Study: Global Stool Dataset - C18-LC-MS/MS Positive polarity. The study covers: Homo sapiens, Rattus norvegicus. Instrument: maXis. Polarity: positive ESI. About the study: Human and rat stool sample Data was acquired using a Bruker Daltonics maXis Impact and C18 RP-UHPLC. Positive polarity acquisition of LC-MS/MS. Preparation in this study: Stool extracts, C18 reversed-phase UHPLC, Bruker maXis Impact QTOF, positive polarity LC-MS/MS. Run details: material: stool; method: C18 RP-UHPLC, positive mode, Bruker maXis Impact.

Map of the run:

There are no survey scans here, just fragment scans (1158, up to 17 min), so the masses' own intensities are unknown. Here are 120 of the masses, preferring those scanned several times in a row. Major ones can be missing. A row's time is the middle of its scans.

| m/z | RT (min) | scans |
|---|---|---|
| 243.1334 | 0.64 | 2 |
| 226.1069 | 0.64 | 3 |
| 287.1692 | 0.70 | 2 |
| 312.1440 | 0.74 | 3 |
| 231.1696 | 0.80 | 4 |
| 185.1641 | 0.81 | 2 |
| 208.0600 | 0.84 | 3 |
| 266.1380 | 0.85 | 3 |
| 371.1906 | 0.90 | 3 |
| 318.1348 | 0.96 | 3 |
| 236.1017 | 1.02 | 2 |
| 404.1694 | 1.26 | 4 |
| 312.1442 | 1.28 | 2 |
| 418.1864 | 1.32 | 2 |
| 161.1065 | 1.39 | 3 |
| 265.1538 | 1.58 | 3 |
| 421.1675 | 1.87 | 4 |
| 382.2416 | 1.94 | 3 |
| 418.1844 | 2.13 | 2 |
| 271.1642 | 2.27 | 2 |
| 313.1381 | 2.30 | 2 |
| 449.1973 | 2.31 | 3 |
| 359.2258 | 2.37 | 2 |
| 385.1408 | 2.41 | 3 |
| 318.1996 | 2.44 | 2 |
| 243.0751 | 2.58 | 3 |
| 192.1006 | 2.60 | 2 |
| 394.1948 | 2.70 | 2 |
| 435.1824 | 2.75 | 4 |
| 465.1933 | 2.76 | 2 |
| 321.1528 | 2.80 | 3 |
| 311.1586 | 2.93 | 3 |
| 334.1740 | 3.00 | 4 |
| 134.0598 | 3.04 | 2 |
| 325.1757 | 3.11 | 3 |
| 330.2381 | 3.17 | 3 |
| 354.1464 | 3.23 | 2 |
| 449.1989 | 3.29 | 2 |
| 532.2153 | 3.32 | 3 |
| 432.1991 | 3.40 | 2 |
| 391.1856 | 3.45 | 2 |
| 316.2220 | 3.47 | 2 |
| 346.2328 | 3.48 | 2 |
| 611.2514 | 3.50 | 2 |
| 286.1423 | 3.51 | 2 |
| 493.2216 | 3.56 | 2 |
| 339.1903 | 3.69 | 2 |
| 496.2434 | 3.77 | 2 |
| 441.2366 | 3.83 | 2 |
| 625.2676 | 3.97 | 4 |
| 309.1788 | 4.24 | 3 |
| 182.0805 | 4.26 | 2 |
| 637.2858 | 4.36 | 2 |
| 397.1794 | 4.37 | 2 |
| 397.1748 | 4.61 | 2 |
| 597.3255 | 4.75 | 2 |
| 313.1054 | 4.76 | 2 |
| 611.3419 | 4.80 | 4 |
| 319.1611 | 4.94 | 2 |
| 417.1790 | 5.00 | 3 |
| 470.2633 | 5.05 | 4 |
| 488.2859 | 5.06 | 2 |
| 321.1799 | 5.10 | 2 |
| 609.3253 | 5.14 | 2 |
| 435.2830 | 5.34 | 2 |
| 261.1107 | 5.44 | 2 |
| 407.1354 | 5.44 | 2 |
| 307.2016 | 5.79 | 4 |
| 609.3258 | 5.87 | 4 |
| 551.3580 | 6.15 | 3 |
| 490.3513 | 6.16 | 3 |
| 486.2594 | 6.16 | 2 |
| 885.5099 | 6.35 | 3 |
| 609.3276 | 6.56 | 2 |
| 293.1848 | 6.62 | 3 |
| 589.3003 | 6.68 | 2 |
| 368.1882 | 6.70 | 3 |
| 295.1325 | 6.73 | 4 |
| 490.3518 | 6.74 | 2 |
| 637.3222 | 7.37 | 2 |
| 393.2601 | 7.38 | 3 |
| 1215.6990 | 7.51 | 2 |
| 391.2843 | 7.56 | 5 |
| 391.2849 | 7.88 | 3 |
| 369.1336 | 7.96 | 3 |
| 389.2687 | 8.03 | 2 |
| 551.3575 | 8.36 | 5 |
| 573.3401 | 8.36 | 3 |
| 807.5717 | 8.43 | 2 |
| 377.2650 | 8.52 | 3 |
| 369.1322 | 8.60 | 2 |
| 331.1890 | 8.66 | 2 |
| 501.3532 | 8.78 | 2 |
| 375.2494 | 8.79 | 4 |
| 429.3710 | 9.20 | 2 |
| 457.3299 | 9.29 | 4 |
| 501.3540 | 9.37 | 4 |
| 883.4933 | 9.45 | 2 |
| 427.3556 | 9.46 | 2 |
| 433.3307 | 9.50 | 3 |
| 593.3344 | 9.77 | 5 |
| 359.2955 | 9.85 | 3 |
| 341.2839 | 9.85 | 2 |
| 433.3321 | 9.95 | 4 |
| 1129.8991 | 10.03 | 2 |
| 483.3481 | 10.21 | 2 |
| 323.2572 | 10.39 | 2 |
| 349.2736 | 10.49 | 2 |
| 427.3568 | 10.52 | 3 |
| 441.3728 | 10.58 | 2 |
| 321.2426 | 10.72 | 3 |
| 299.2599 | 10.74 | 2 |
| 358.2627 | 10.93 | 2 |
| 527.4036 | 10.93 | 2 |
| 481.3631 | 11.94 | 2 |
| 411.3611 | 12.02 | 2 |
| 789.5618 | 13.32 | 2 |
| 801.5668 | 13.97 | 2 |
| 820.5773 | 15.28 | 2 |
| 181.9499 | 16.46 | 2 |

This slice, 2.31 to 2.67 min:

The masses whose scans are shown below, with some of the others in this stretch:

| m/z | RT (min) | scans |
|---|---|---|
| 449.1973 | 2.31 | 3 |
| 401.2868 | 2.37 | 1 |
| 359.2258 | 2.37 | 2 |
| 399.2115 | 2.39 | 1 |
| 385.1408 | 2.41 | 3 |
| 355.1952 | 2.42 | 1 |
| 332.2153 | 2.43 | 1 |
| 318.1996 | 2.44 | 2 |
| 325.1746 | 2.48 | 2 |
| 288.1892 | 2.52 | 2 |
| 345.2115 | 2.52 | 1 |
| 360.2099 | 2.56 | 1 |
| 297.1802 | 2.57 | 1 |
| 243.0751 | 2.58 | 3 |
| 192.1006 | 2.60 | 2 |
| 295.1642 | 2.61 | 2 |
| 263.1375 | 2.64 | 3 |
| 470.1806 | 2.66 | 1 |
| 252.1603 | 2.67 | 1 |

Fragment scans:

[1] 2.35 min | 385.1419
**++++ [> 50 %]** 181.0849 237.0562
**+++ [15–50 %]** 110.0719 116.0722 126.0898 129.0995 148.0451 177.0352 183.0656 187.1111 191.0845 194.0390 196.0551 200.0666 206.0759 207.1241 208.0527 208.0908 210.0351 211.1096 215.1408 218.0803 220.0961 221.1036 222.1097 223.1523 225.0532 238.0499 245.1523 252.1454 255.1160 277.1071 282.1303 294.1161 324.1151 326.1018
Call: Tentative formulas, best first: C17H25N2O6S+, score 0.16.

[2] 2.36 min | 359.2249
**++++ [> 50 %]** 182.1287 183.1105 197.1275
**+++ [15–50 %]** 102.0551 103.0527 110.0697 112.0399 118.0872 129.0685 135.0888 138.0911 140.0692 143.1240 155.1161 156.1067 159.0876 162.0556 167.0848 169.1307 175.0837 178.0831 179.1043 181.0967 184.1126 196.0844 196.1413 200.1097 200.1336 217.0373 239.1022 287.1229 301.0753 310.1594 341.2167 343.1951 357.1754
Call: Small ions: 112.0399 C5H6NO2+, 102.0551 C4H8NO2+.

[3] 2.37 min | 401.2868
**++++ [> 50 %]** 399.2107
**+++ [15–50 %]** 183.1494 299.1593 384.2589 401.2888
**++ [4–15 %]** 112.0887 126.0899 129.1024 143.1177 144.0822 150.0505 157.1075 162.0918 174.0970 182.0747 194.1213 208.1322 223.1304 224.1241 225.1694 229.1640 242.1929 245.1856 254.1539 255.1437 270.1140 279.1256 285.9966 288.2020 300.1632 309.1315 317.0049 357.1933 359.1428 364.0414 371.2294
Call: Likely formula C18H36N6O4 ([M+H]+, ion C18H37N6O4+). Confidence 0.89. Class: Polypeptides. This scan alone may not settle the call.
Peak assignments:
126.0899 = C7H12NO+
129.1024 = C6H13N2O+
143.1177 = C7H15N2O+
150.0505 = C3H8N3O4+
157.1075 = C6H13N4O+
162.0918 = C10H12NO+
174.0970 = C5H12N5O2+
183.1494 = C10H19N2O+
208.1322 = C12H18NO2+ loss of C6H19N5O2
225.1694 = C11H21N4O+ loss of C7H16N2O3
229.1640 = C10H21N4O2+ loss of C8H16N2O2
245.1856 = C12H25N2O3+ loss of C6H12N4O
255.1437 = C11H19N4O3+ loss of C7H18N2O
288.2020 = C12H26N5O3+ loss of C6H11NO
300.1632 = C12H22N5O4+ loss of C6H15N
384.2589 = C18H34N5O4+ loss of NH3
401.2888 = precursor

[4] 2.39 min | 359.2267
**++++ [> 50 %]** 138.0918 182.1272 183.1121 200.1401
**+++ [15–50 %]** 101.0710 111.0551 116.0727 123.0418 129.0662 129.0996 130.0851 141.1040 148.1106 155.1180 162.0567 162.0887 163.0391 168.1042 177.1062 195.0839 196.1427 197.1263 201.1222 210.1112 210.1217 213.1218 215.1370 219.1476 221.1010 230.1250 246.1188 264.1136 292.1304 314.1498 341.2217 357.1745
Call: Small ions: 155.1180 C8H15N2O+, 138.0918 C8H12NO+, 111.0551 C5H7N2O+, 101.0710 C4H9N2O+.

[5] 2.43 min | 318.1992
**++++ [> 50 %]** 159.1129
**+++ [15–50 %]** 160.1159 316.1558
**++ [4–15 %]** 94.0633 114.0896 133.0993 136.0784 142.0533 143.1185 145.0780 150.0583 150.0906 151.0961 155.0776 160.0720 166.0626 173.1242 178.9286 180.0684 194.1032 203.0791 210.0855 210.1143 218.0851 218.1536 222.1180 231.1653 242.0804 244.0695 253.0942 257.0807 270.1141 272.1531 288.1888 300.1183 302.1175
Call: Best ion formula, uncertain: C14H28N3O5+. This scan alone may not settle the call.

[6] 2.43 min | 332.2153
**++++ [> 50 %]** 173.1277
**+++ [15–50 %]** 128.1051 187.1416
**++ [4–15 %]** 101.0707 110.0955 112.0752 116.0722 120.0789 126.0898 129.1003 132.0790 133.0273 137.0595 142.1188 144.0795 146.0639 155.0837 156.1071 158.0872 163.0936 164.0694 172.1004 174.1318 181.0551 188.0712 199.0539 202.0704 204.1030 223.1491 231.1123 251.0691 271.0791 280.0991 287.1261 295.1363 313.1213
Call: Likely formula C15H29N3O5 ([M+H]+, ion C15H30N3O5+). This scan alone may not settle the call. Confidence 0.85.
Peak assignments:
101.0707 = C4H9N2O+
110.0955 = C7H12N+
112.0752 = C6H10NO+
126.0898 = C7H12NO+
132.0790 = C9H10N+
133.0273 = C8H5O2+
137.0595 = C8H9O2+
144.0795 = C10H10N+
155.0837 = C12H11+
164.0694 = C9H10NO2+
173.1277 = C8H17N2O2+ loss of C7H13NO3
202.0704 = C8H12NO5+ loss of C7H18N2

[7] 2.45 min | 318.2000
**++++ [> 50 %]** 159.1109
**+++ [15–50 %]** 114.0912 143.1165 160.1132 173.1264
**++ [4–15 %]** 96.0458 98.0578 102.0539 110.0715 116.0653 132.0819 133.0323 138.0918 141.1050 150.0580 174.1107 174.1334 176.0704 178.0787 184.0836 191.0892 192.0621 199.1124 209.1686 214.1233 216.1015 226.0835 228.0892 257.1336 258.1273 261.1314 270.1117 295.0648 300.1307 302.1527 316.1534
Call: Likely formula C14H27N3O5 ([M+H]+, ion C14H28N3O5+). This scan alone may not settle the call. Confidence 0.92.
Candidates for C14H27N3O5 [M+H]+, with the chance of each:
6% Ser-Val-Ile, CCC(C)C(NC(=O)C(NC(=O)C(N)CO)C(C)C)C(=O)O
5% Ser-Val-Leu, CC(C)CC(NC(=O)C(NC(=O)C(N)CO)C(C)C)C(=O)O
3% Ser-Leu-Val, CC(C)CC(NC(=O)C(N)CO)C(=O)NC(C(=O)O)C(C)C
86% something else
Peak assignments:
102.0539 = C4H8NO2+
110.0715 = C5H8N3+
114.0912 = C6H12NO+
138.0918 = C8H12NO+ loss of C6H16N2O4
143.1165 = C7H15N2O+ loss of C7H13NO4
159.1109 = C7H15N2O2+ loss of C7H13NO3
173.1264 = C8H17N2O2+ loss of C6H11NO3
174.1107 = C8H16NO3+ loss of C6H12N2O2
192.0621 = C5H10N3O5+ loss of C9H18

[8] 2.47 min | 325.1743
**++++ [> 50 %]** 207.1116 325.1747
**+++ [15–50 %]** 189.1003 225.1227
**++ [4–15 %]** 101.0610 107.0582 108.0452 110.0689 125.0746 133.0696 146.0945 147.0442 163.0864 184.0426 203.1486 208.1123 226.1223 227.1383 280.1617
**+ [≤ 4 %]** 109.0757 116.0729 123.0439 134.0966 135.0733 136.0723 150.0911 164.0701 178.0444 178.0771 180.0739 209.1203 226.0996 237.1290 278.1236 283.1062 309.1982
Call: Best ion formula, uncertain: C16H25N2O5+. This scan alone may not settle the call. Confidence 0.71.
Peak assignments:
108.0452 = C6H6NO+
109.0757 = C6H9N2+
123.0439 = C7H7O2+
134.0966 = C9H12N+ loss of C7H13NO5
146.0945 = C10H12N+ loss of C6H13NO5
147.0442 = C9H7O2+ loss of C7H18N2O3
150.0911 = C9H12NO+ loss of C7H13NO4
163.0864 = C9H11N2O+ loss of C7H14O4
164.0701 = C9H10NO2+ loss of C7H15NO3
189.1003 = C11H13N2O+ loss of C5H12O4
207.1116 = C11H15N2O2+ loss of C5H10O3
225.1227 = C11H17N2O3+ loss of C5H8O2
226.1223 = C15H16NO+
227.1383 = C11H19N2O3+ loss of C5H6O2
325.1747 = precursor

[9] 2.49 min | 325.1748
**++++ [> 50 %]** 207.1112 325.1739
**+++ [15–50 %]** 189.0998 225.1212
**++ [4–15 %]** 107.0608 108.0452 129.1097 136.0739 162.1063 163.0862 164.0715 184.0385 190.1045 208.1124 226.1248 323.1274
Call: Best ion formula, uncertain: C16H25N2O5+. Confidence 0.84.
Peak assignments:
107.0608 = C6H7N2+
108.0452 = C6H6NO+
136.0739 = C8H10NO+ loss of C8H15NO4
163.0862 = C9H11N2O+ loss of C7H14O4
207.1112 = C11H15N2O2+ loss of C5H10O3
225.1212 = C11H17N2O3+ loss of C5H8O2
325.1739 = precursor

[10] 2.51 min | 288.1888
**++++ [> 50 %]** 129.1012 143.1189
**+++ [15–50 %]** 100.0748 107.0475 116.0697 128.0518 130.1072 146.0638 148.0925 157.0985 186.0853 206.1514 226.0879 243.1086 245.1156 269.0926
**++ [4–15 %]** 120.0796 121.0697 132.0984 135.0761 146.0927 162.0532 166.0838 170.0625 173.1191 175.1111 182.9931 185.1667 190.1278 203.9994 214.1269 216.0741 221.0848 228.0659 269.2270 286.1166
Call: Ion formula C13H26N3O4+; adduct and structure open. This scan alone may not settle the call.

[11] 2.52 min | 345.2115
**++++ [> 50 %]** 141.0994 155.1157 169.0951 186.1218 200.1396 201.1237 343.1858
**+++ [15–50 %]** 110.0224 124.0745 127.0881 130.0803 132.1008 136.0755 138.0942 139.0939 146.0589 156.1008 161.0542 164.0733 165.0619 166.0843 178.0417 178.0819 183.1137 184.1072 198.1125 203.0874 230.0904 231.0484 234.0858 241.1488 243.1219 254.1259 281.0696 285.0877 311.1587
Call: Likely formula C15H28N4O5 ([M+H]+, ion C15H29N4O5+). This scan alone may not settle the call. Confidence 0.89.
Peak assignments:
110.0224 = C5H4NO2+
124.0745 = C7H10NO+
132.1008 = C6H14NO2+
136.0755 = C8H10NO+
146.0589 = C9H8NO+
156.1008 = C8H14NO2+ loss of C7H15N3O3
161.0542 = C5H9N2O4+ loss of C10H20N2O
169.0951 = C8H13N2O2+ loss of C7H16N2O3
178.0819 = C5H12N3O4+ loss of C10H17NO
184.1072 = C8H14N3O2+ loss of C7H15NO3
186.1218 = C8H16N3O2+ loss of C7H13NO3
198.1125 = C10H16NO3+ loss of C5H13N3O2
201.1237 = C9H17N2O3+ loss of C6H12N2O2
241.1488 = C7H21N4O5+ loss of C8H8

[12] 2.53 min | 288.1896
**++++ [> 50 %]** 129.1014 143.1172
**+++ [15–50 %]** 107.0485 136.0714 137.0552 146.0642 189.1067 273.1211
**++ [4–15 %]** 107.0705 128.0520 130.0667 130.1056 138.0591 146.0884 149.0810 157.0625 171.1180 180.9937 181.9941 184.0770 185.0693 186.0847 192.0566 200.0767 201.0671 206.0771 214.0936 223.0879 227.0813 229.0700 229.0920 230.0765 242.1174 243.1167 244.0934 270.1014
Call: Ion formula C13H26N3O4+; adduct and structure open. This scan alone may not settle the call. Much of the strong signal is not assigned to this ion.

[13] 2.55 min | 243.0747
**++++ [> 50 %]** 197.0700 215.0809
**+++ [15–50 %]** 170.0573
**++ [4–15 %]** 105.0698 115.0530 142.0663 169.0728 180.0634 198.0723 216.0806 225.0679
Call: Likely formula C13H10N2O3 ([M+H]+, ion C13H11N2O3+). Confidence 0.97.
Candidates for C13H10N2O3 [M+H]+, with the chance of each:
8% Cc1nc(C(=O)O)cc2c1[nH]c1ccc(O)cc12 (in silico)
4% 5-(6-hydroxy-1H-indol-3-yl)-1H-pyrrole-2-carboxylic acid, O=C(O)c1ccc(-c2c[nH]c3cc(O)ccc23)[nH]1
3% Cc1nc(C(=O)O)cc2c1[nH]c1cc(O)ccc12 (in silico)
3% 5-(4-hydroxy-1H-indol-3-yl)-1H-pyrrole-2-carboxylic acid, O=C(O)c1ccc(-c2c[nH]c3cccc(O)c23)[nH]1
82% something else
Peak assignments:
115.0530 = C9H7+ loss of C4H4N2O3
197.0700 = C12H9N2O+ loss of CH2O2
215.0809 = C12H11N2O2+ loss of CO

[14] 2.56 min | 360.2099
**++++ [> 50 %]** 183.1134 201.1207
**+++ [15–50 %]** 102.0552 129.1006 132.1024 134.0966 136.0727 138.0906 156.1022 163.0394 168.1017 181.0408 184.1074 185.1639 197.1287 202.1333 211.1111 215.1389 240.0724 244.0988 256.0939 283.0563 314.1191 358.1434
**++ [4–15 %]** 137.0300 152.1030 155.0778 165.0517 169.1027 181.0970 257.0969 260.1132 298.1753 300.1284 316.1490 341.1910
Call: Likely formula C16H29N3O6 ([M+H]+, ion C16H30N3O6+). This scan alone may not settle the call. Confidence 0.88.
Peak assignments:
102.0552 = C4H8NO2+
129.1006 = C6H13N2O+
132.1024 = C6H14NO2+
134.0966 = C9H12N+
138.0906 = C8H12NO+
152.1030 = C4H14N3O3+
156.1022 = C8H14NO2+
163.0394 = C9H7O3+
168.1017 = C9H14NO2+ loss of C7H16N2O4
181.0970 = C9H13N2O2+ loss of C7H17NO4
183.1134 = C9H15N2O2+ loss of C7H15NO4
184.1074 = C8H14N3O2+ loss of C8H16O4
185.1639 = C10H21N2O+ loss of C6H9NO5
197.1287 = C10H17N2O2+ loss of C6H13NO4
211.1111 = C15H15O+
215.1389 = C10H19N2O3+ loss of C6H11NO3
260.1132 = C11H18NO6+ loss of C5H12N2
298.1753 = C14H24N3O4+ loss of C2H6O2
316.1490 = C13H22N3O6+ loss of C3H8

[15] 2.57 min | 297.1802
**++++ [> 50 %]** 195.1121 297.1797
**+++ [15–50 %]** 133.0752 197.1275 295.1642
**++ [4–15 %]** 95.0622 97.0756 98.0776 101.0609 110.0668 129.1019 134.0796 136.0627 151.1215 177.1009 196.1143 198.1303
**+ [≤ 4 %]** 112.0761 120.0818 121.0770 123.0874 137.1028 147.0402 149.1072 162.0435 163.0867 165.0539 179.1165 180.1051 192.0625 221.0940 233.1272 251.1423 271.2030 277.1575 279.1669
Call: Best ion formula, uncertain: C15H25N2O4+. Confidence 0.80.
Peak assignments:
97.0756 = C5H9N2+
112.0761 = C6H10NO+ loss of C9H15NO3
129.1019 = C6H13N2O+ loss of C9H12O3
133.0752 = C8H9N2+ loss of C7H16O4
147.0402 = C4H7N2O4+ loss of C11H18
149.1072 = C9H13N2+ loss of C6H12O4
151.1215 = C9H15N2+ loss of C6H10O4
163.0867 = C9H11N2O+ loss of C6H14O3
165.0539 = C9H9O3+ loss of C6H16N2O
177.1009 = C10H13N2O+ loss of C5H12O3
179.1165 = C10H15N2O+ loss of C5H10O3
195.1121 = C10H15N2O2+ loss of C5H10O2
197.1275 = C10H17N2O2+ loss of C5H8O2
233.1272 = C13H17N2O2+
279.1669 = C15H23N2O3+ loss of H2O
297.1797 = precursor

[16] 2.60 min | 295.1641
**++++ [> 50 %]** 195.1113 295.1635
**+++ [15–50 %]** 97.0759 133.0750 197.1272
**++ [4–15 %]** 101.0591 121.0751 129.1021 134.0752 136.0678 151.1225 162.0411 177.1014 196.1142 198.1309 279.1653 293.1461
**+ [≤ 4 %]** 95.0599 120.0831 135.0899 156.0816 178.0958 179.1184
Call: Ion formula C15H23N2O4+; adduct and structure open. This scan alone may not settle the call. Confidence 0.95.
Peak assignments:
95.0599 = C5H7N2+
97.0759 = C5H9N2+ loss of C10H14O4
101.0591 = C5H9O2+ loss of C10H14N2O2
121.0751 = C7H9N2+ loss of C8H14O4
129.1021 = C6H13N2O+ loss of C9H10O3
133.0750 = C8H9N2+ loss of C7H14O4
135.0899 = C8H11N2+ loss of C7H12O4
151.1225 = C9H15N2+ loss of C6H8O4
177.1014 = C10H13N2O+ loss of C5H10O3
179.1184 = C10H15N2O+ loss of C5H8O3
195.1113 = C10H15N2O2+ loss of C5H8O2
197.1272 = C10H17N2O2+ loss of C5H6O2
295.1635 = precursor

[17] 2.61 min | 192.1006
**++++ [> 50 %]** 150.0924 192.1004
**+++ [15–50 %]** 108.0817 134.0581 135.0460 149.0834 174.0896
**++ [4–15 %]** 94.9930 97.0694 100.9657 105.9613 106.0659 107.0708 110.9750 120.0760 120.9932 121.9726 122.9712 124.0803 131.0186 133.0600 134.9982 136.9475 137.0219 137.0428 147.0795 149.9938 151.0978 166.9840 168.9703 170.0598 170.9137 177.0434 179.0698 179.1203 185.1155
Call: Best ion formula, uncertain: C11H14NO2+.

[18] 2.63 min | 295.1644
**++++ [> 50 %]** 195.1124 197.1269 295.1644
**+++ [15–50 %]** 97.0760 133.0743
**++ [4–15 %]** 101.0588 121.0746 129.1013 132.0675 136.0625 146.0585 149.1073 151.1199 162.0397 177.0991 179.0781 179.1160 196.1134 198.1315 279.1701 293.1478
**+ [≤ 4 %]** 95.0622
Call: Ion formula C15H23N2O4+; adduct and structure open. This scan alone may not settle the call. Confidence 0.94.
Peak assignments:
97.0760 = C5H9N2+ loss of C10H14O4
101.0588 = C5H9O2+ loss of C10H14N2O2
121.0746 = C7H9N2+ loss of C8H14O4
129.1013 = C6H13N2O+ loss of C9H10O3
133.0743 = C8H9N2+ loss of C7H14O4
146.0585 = C9H8NO+ loss of C6H15NO3
149.1073 = C9H13N2+ loss of C6H10O4
179.1160 = C10H15N2O+ loss of C5H8O3
195.1124 = C10H15N2O2+ loss of C5H8O2
197.1269 = C10H17N2O2+ loss of C5H6O2
295.1644 = precursor

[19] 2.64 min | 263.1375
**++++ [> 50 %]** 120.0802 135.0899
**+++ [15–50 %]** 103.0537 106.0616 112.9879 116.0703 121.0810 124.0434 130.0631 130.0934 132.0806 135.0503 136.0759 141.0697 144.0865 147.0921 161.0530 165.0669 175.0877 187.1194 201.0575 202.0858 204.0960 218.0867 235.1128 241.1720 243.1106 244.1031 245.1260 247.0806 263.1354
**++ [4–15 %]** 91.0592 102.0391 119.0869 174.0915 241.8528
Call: Best ion formula, uncertain: C14H19N2O3+.

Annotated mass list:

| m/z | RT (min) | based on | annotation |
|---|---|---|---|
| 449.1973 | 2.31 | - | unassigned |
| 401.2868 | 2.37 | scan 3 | probably C18H36N6O4 [M+H]+ |
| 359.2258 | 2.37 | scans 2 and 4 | unassigned |
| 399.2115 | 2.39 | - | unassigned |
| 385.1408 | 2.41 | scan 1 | unassigned |
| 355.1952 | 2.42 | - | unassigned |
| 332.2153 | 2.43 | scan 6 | probably C15H29N3O5 [M+H]+ |
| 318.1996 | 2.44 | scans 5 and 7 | probably C14H27N3O5 [M+H]+ |
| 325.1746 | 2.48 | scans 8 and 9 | tentatively C16H25N2O5+ |
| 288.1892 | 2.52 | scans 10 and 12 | probably C13H26N3O4+ |
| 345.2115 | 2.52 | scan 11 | probably C15H28N4O5 [M+H]+ |
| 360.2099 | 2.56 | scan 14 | probably C16H29N3O6 [M+H]+ |
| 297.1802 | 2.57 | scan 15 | tentatively C15H25N2O4+ |
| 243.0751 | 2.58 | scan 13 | probably C13H10N2O3 [M+H]+ |
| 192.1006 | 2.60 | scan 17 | tentatively C11H14NO2+ |
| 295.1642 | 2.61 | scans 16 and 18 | probably C15H23N2O4+ |
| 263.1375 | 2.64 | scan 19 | tentatively C14H19N2O3+ |
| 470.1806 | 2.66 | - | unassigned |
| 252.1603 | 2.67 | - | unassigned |